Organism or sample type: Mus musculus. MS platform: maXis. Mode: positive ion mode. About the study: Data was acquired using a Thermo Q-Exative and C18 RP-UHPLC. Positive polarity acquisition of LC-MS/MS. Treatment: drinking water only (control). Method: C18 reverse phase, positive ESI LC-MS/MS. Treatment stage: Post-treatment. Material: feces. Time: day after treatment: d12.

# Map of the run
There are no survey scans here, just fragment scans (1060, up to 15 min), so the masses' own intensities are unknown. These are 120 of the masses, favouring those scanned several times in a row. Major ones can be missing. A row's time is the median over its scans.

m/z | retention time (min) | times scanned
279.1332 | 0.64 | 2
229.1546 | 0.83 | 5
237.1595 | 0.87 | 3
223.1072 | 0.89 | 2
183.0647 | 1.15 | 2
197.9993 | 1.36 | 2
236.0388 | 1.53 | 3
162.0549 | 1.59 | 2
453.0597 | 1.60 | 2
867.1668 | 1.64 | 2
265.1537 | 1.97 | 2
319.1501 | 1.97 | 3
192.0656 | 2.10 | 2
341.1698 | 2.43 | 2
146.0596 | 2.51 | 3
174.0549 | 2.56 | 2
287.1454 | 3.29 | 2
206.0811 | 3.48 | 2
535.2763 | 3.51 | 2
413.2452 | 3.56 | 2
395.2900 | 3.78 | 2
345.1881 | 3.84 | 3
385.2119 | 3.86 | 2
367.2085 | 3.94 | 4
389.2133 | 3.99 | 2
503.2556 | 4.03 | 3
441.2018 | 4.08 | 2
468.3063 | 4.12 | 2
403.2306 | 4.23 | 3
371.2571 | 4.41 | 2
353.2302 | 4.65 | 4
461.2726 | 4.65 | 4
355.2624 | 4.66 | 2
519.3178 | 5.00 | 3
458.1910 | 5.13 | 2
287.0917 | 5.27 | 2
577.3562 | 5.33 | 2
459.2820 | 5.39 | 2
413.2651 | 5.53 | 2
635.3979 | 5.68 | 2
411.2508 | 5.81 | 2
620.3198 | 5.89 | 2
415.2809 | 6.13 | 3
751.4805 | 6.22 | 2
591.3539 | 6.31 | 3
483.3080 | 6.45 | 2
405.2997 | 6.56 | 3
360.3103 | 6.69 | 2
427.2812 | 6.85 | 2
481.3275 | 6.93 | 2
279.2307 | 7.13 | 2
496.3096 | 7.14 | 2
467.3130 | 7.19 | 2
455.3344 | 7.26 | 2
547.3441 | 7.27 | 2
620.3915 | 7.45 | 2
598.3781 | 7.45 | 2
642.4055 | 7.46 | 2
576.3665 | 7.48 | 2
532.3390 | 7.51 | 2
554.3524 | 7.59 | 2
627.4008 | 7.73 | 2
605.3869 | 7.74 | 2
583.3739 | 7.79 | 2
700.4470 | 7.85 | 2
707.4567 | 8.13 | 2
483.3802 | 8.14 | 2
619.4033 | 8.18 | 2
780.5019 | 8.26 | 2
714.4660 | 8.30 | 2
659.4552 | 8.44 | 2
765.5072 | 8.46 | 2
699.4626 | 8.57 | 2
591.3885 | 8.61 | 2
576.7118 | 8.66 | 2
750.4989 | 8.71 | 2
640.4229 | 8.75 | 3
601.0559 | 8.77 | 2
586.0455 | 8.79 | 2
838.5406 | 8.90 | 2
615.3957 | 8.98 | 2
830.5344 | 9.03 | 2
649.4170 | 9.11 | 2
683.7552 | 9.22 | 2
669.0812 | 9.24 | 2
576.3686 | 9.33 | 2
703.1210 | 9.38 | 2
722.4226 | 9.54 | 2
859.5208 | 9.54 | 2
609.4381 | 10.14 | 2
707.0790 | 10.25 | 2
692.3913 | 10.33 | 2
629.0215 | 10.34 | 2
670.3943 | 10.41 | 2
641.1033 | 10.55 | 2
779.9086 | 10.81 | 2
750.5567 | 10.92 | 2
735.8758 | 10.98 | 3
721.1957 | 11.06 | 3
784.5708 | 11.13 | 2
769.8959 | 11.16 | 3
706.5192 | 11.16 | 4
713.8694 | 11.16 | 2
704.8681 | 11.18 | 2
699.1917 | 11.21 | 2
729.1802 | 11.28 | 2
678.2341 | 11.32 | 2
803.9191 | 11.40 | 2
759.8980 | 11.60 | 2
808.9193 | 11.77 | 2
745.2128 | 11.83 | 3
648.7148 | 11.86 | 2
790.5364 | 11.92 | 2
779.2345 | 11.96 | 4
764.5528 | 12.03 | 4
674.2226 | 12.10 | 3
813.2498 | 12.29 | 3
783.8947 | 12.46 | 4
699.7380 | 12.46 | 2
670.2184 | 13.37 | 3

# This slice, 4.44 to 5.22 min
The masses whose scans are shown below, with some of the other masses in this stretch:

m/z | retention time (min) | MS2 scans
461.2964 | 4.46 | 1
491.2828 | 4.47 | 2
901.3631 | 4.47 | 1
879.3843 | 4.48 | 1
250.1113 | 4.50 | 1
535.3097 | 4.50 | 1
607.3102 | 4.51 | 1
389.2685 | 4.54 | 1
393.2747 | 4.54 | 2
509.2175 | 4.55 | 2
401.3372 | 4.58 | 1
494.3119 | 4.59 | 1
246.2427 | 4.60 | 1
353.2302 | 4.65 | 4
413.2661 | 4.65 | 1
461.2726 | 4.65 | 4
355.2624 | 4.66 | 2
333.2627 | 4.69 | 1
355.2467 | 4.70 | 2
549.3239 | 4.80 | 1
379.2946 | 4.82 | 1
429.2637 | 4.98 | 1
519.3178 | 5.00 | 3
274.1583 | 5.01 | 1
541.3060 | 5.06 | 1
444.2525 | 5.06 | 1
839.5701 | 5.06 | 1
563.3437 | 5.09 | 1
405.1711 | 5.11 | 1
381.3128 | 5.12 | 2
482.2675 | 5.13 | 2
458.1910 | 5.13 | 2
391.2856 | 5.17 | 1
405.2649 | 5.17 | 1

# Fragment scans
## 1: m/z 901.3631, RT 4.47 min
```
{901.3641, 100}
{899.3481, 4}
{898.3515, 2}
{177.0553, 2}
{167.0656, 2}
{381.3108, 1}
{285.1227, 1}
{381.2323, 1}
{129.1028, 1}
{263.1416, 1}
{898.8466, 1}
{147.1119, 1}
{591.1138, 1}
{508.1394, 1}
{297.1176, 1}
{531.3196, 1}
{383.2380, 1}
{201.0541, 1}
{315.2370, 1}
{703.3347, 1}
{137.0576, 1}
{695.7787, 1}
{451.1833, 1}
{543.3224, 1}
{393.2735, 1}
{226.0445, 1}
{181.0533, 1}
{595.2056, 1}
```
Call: Tentative composition C48H54N4NaO12+. This ion alone may not settle the call. (p = 0.72).
Peaks:
129.1028 C6H13N2O+
137.0576 C6H10NaO2+
147.1119 C6H15N2O2+
167.0656 C4H11N2O5+
177.0553 C10H9O3+
201.0541 C12H9O3+
285.1227 C16H17N2O3+
315.2370 C13H32N4NaO3+
901.3641 precursor

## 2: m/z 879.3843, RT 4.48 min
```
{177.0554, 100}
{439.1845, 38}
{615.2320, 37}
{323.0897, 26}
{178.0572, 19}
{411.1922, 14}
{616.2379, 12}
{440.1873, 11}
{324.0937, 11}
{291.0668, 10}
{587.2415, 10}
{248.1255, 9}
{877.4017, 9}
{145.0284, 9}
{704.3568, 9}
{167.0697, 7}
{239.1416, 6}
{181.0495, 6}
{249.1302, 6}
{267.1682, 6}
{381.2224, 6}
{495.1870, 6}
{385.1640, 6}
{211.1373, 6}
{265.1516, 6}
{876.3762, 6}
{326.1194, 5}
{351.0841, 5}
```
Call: Tentative composition C48H55N4O12+. (p = 0.74).
Peaks:
145.0284 C9H5O2+
167.0697 C9H11O3+
177.0554 C10H9O3+
181.0495 C9H9O4+
326.1194 C10H20N3O9+
411.1922 C23H27N2O5+
439.1845 C24H27N2O6+
587.2415 C38H35O6+

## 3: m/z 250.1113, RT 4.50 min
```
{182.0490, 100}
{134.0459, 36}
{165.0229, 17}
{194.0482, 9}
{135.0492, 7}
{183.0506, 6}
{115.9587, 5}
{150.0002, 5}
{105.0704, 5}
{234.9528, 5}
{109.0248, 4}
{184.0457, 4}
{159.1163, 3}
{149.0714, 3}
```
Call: Ion C11H16N5S+, likely [M+H]+ of C11H15N5S; structure open. A better scan would help confirm this. (p = 0.71).
Peaks:
105.0704 C8H9+
134.0459 C5H4N5+
165.0229 C6H5N4S+ loss of C5H11N
182.0490 C6H8N5S+ loss of C5H8
Structure candidates for C11H15N5S [M+H]+, most likely first:
25% N-(3-methylbut-2-enyl)-2-methylsulfanyl-7H-purin-6-amine, CSc1nc(NCC=C(C)C)c2[nH]cnc2n1
3% N-(3-methylbut-3-enyl)-2-methylsulfanyl-7H-purin-6-amine, C=C(C)CCNc1nc(SC)nc2nc[nH]c12
72% not listed

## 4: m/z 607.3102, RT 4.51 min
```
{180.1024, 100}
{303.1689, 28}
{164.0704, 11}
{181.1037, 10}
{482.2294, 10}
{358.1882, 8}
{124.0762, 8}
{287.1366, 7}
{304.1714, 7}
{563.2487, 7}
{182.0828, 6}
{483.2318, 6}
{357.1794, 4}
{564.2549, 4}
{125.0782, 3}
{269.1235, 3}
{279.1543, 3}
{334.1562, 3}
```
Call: Ion C33H43N4O7+, likely [M+H]+ of C33H42N4O7; structure open. (p = 0.84). Class: Tetrapyrroles and derivatives.
Peaks:
124.0762 C7H10NO+
164.0704 C9H10NO2+
180.1024 C10H14NO2+
303.1689 C17H23N2O3+
357.1794 C20H25N2O4+
563.2487 C30H35N4O7+ loss of C3H8

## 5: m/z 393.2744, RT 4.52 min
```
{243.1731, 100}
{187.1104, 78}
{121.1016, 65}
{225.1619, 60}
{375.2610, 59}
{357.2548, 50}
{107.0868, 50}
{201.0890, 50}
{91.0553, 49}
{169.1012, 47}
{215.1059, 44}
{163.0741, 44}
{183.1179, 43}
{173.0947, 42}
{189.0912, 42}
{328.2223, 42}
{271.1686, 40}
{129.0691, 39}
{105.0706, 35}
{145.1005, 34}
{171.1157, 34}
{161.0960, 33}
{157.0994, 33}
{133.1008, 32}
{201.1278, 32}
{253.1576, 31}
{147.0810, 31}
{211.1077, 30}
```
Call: Tentative composition C22H37N2O4+. A better scan would help confirm this.

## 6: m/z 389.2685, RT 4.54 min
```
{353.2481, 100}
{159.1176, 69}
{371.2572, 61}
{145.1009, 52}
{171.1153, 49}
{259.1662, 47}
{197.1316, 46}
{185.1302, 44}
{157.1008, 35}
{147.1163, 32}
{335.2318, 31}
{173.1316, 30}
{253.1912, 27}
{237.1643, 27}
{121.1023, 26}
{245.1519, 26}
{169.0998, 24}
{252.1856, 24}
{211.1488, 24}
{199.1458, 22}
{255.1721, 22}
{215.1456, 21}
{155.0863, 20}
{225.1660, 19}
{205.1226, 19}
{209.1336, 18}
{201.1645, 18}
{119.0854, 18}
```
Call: Ion formula C24H37O4+; adduct and structure open.

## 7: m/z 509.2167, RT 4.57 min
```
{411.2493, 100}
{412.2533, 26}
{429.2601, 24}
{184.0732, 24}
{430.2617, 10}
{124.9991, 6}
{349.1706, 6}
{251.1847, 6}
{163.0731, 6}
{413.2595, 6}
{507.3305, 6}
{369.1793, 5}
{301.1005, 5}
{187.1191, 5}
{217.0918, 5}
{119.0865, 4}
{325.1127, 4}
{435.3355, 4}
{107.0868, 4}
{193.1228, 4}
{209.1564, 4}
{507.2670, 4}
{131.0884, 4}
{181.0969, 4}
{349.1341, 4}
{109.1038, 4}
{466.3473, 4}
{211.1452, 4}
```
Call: Ion C24H38NaO8S+, likely [M+Na]+ of C24H38O8S; structure open. (p = 0.80).
Peaks:
131.0884 C7H15S+
163.0731 C8H12NaO2+
193.1228 C12H17O2+
251.1847 C12H27O5+
411.2493 C24H36NaO4+ loss of H2O4S
429.2601 C24H38NaO5+ loss of SO3

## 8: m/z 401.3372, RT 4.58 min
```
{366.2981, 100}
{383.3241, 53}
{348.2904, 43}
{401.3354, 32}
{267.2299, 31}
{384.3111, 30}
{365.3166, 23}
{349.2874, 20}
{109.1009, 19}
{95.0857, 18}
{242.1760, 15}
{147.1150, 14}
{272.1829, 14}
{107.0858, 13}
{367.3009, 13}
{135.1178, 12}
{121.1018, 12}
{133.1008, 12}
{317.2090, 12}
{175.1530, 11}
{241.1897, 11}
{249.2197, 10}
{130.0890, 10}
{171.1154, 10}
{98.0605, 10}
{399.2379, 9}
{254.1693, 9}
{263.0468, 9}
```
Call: Ion C22H45N2O4+, likely [M+H]+ of C22H44N2O4; structure open. (p = 0.87).
Peaks:
95.0857 C7H11+
98.0605 C5H8NO+
107.0858 C8H11+
109.1009 C8H13+
121.1018 C9H13+
133.1008 C10H13+
241.1897 C13H25N2O2+
242.1760 C13H24NO3+
348.2904 C22H38NO2+ loss of 2 H2O + NH3
365.3166 C22H41N2O2+ loss of 2 H2O
366.2981 C22H40NO3+ loss of H2O + NH3
384.3111 C22H42NO4+ loss of NH3
401.3354 precursor

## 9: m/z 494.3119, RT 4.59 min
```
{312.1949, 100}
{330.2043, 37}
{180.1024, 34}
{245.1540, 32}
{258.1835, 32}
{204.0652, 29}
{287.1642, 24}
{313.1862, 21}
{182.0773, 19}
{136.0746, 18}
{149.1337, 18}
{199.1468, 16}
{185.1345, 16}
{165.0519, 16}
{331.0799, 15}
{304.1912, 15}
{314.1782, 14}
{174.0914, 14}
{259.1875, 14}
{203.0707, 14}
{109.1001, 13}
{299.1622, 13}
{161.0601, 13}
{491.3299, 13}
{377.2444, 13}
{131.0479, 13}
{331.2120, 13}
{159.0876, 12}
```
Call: Tentative composition C27H44NO7+. A better scan would help confirm this.

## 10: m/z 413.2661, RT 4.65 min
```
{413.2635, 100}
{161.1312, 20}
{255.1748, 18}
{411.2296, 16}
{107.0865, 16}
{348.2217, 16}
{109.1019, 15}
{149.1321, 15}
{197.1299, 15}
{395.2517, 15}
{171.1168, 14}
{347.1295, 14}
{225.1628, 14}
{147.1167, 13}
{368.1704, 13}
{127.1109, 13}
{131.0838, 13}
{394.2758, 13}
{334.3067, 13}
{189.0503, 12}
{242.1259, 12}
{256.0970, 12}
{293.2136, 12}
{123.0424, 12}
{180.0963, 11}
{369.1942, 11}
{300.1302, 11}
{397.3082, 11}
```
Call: Tentative composition C24H38NaO4+.

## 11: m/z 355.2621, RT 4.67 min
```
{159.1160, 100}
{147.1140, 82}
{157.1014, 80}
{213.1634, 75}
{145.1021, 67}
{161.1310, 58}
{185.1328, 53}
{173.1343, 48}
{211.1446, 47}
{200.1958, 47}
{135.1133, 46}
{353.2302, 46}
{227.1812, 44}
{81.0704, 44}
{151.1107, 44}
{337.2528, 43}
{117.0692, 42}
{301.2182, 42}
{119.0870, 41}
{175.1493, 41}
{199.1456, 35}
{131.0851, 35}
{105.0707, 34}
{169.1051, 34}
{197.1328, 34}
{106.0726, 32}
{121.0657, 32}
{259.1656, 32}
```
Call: Ion formula C24H35O2+; adduct and structure open.

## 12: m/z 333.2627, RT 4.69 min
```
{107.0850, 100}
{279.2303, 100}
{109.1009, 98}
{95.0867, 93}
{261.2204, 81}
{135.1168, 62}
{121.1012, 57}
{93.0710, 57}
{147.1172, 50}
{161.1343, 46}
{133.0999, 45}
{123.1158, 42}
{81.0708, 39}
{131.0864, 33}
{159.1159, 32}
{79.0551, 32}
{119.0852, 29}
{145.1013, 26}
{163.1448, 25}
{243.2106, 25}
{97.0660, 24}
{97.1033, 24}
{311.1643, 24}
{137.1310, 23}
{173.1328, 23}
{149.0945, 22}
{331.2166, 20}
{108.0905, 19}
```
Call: Ion C18H37O5+, likely [M+H]+ of C18H36O5; structure open.

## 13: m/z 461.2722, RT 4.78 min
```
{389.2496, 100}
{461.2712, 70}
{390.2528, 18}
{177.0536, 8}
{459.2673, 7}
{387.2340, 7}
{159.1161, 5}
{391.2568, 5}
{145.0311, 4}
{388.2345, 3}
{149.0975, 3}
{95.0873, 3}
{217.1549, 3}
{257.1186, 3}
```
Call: Ion C21H42NaO9+, likely [M+Na]+ of C21H42O9; structure open. A better scan would help confirm this. (p = 0.72).
Peaks:
159.1161 C12H15+
177.0536 C10H9O3+
387.2340 C18H36NaO7+ loss of C3H6O2
389.2496 C18H38NaO7+ loss of C3H4O2
Structure candidates for C21H42O9 [M+Na]+, most likely first:
17% CC(O)COC(C)COC(C)COC(C)COC(C)COC(C)COCCC(=O)O
8% CC(O)COC(C)COC(C)COC(C)COC(C)COC(C)COC(C)C(=O)O (in silico)
75% not listed

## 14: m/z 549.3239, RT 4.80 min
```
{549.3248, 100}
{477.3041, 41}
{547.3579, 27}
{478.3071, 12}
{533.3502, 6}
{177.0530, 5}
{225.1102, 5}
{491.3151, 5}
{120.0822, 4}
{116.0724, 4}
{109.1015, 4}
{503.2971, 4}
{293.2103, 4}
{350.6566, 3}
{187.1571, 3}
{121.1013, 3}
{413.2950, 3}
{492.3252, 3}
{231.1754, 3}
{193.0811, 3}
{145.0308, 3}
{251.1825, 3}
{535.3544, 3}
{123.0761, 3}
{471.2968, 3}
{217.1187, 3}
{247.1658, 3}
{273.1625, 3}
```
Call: Small ions: 121.1013 C9H13+, 109.1015 C8H13+.

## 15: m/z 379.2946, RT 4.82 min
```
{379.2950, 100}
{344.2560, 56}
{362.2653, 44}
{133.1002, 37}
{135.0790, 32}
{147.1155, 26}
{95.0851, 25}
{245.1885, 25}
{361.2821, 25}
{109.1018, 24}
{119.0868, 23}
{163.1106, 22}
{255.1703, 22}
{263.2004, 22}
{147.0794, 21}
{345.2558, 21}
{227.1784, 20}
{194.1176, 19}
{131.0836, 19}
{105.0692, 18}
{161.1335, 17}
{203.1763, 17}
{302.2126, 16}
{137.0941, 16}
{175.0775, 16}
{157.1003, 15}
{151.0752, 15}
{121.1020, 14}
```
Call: Tentative composition C22H39N2O3+. A better scan would help confirm this.

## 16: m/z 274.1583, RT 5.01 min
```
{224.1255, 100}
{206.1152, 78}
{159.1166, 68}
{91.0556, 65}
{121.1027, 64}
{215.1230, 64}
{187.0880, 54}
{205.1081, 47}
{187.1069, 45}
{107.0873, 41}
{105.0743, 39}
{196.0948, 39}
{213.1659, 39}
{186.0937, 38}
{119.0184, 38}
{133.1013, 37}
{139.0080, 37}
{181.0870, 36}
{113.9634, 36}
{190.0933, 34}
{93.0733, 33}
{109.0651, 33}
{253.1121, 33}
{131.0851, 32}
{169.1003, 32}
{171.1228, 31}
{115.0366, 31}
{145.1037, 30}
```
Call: Small ions: 169.1003 C13H13+, 159.1166 C12H15+, 133.1013 C10H13+, 109.0651 C7H9O+.

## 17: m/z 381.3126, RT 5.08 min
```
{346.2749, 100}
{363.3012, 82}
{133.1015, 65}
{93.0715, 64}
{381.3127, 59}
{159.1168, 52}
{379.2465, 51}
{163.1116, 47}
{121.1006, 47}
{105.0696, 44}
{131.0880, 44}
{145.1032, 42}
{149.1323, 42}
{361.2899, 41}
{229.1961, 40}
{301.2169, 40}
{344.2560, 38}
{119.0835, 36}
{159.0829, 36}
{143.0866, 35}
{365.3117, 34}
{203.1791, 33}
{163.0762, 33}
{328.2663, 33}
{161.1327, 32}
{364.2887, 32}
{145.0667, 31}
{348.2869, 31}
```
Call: Tentative composition C22H41N2O3+. A better scan would help confirm this.

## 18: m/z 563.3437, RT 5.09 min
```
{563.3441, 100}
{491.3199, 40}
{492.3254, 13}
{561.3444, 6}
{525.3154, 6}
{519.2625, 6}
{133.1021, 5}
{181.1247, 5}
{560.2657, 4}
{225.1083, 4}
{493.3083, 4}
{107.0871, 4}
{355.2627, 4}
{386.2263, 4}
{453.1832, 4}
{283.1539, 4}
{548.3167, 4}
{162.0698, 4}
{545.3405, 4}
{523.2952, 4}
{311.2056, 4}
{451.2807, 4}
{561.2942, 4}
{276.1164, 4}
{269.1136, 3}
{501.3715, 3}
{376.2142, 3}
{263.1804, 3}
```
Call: Tentative composition C27H48N4NaO7+. A better scan would help confirm this.

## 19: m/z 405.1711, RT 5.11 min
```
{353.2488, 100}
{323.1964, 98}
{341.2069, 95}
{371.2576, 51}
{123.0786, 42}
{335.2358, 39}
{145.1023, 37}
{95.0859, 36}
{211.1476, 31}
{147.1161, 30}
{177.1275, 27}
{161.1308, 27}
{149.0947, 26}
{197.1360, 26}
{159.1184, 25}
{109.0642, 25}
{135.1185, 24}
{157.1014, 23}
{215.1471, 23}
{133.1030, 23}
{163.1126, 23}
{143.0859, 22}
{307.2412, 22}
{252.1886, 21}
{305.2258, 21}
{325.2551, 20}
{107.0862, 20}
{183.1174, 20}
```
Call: Small ions: 157.1014 C12H13+, 147.1161 C11H15+, 143.0859 C11H11+, 107.0862 C8H11+, 95.0859 C7H11+.

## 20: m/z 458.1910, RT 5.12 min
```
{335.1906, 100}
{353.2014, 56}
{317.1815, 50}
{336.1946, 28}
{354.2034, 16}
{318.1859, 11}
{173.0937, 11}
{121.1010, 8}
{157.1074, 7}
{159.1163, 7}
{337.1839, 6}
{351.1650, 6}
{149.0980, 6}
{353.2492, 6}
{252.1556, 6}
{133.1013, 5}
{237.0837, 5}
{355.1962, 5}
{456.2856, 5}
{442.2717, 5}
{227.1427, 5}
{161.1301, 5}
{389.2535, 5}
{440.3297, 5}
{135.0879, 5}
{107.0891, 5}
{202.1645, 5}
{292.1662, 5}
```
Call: Small ions: 159.1163 C12H15+, 157.1074 C6H13N4O+, 133.1013 C10H13+, 121.1010 C9H13+.

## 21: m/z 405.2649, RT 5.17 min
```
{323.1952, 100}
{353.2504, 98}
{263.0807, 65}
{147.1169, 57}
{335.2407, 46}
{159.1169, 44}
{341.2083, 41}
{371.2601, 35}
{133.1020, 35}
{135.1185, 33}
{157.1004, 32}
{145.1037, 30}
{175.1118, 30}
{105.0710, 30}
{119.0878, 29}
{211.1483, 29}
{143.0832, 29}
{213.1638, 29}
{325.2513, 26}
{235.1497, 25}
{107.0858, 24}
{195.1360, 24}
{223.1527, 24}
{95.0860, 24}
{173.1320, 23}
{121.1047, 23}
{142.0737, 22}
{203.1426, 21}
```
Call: Tentative composition C24H37O5+. A better scan would help confirm this.

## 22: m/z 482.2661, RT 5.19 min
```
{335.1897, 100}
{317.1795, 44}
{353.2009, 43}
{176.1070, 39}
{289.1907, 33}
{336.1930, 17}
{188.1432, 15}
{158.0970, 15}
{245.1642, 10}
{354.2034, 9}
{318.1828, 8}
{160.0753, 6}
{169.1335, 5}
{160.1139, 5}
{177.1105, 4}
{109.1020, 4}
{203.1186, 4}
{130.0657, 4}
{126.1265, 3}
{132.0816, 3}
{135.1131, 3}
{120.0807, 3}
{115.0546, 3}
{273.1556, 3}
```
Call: Small ions: 169.1335 C9H17N2O+, 158.0970 C11H12N+.

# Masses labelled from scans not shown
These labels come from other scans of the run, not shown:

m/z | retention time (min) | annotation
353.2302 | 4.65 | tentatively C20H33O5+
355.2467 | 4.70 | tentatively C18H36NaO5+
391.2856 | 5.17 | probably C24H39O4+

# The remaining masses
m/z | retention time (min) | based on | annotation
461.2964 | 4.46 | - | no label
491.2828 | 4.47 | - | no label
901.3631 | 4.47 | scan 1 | tentatively C48H54N4NaO12+
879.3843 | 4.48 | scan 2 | tentatively C48H55N4O12+
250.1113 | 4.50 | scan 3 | probably C11H15N5S [M+H]+
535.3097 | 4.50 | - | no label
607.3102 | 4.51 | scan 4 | probably C33H42N4O7 [M+H]+
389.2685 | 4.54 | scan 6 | probably C24H37O4+
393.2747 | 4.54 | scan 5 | tentatively C22H37N2O4+
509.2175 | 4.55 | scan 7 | probably C24H38O8S [M+Na]+
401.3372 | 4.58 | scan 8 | probably C22H44N2O4 [M+H]+
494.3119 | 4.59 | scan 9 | tentatively C27H44NO7+
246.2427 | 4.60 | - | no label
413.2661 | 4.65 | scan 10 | tentatively C24H38NaO4+
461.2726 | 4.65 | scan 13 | probably C21H42O9 [M+Na]+
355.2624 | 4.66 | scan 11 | probably C24H35O2+
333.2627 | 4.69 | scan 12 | probably C18H36O5 [M+H]+
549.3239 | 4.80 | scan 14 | no label
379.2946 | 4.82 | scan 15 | tentatively C22H39N2O3+
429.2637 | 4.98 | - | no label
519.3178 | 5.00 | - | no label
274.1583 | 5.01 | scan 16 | no label
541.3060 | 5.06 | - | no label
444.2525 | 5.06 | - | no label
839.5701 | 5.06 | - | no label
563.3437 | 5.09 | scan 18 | tentatively C27H48N4NaO7+
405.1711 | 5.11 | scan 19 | no label
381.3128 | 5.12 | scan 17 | tentatively C22H41N2O3+
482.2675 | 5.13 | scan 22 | no label
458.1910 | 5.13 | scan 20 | no label
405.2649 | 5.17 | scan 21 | tentatively C24H37O5+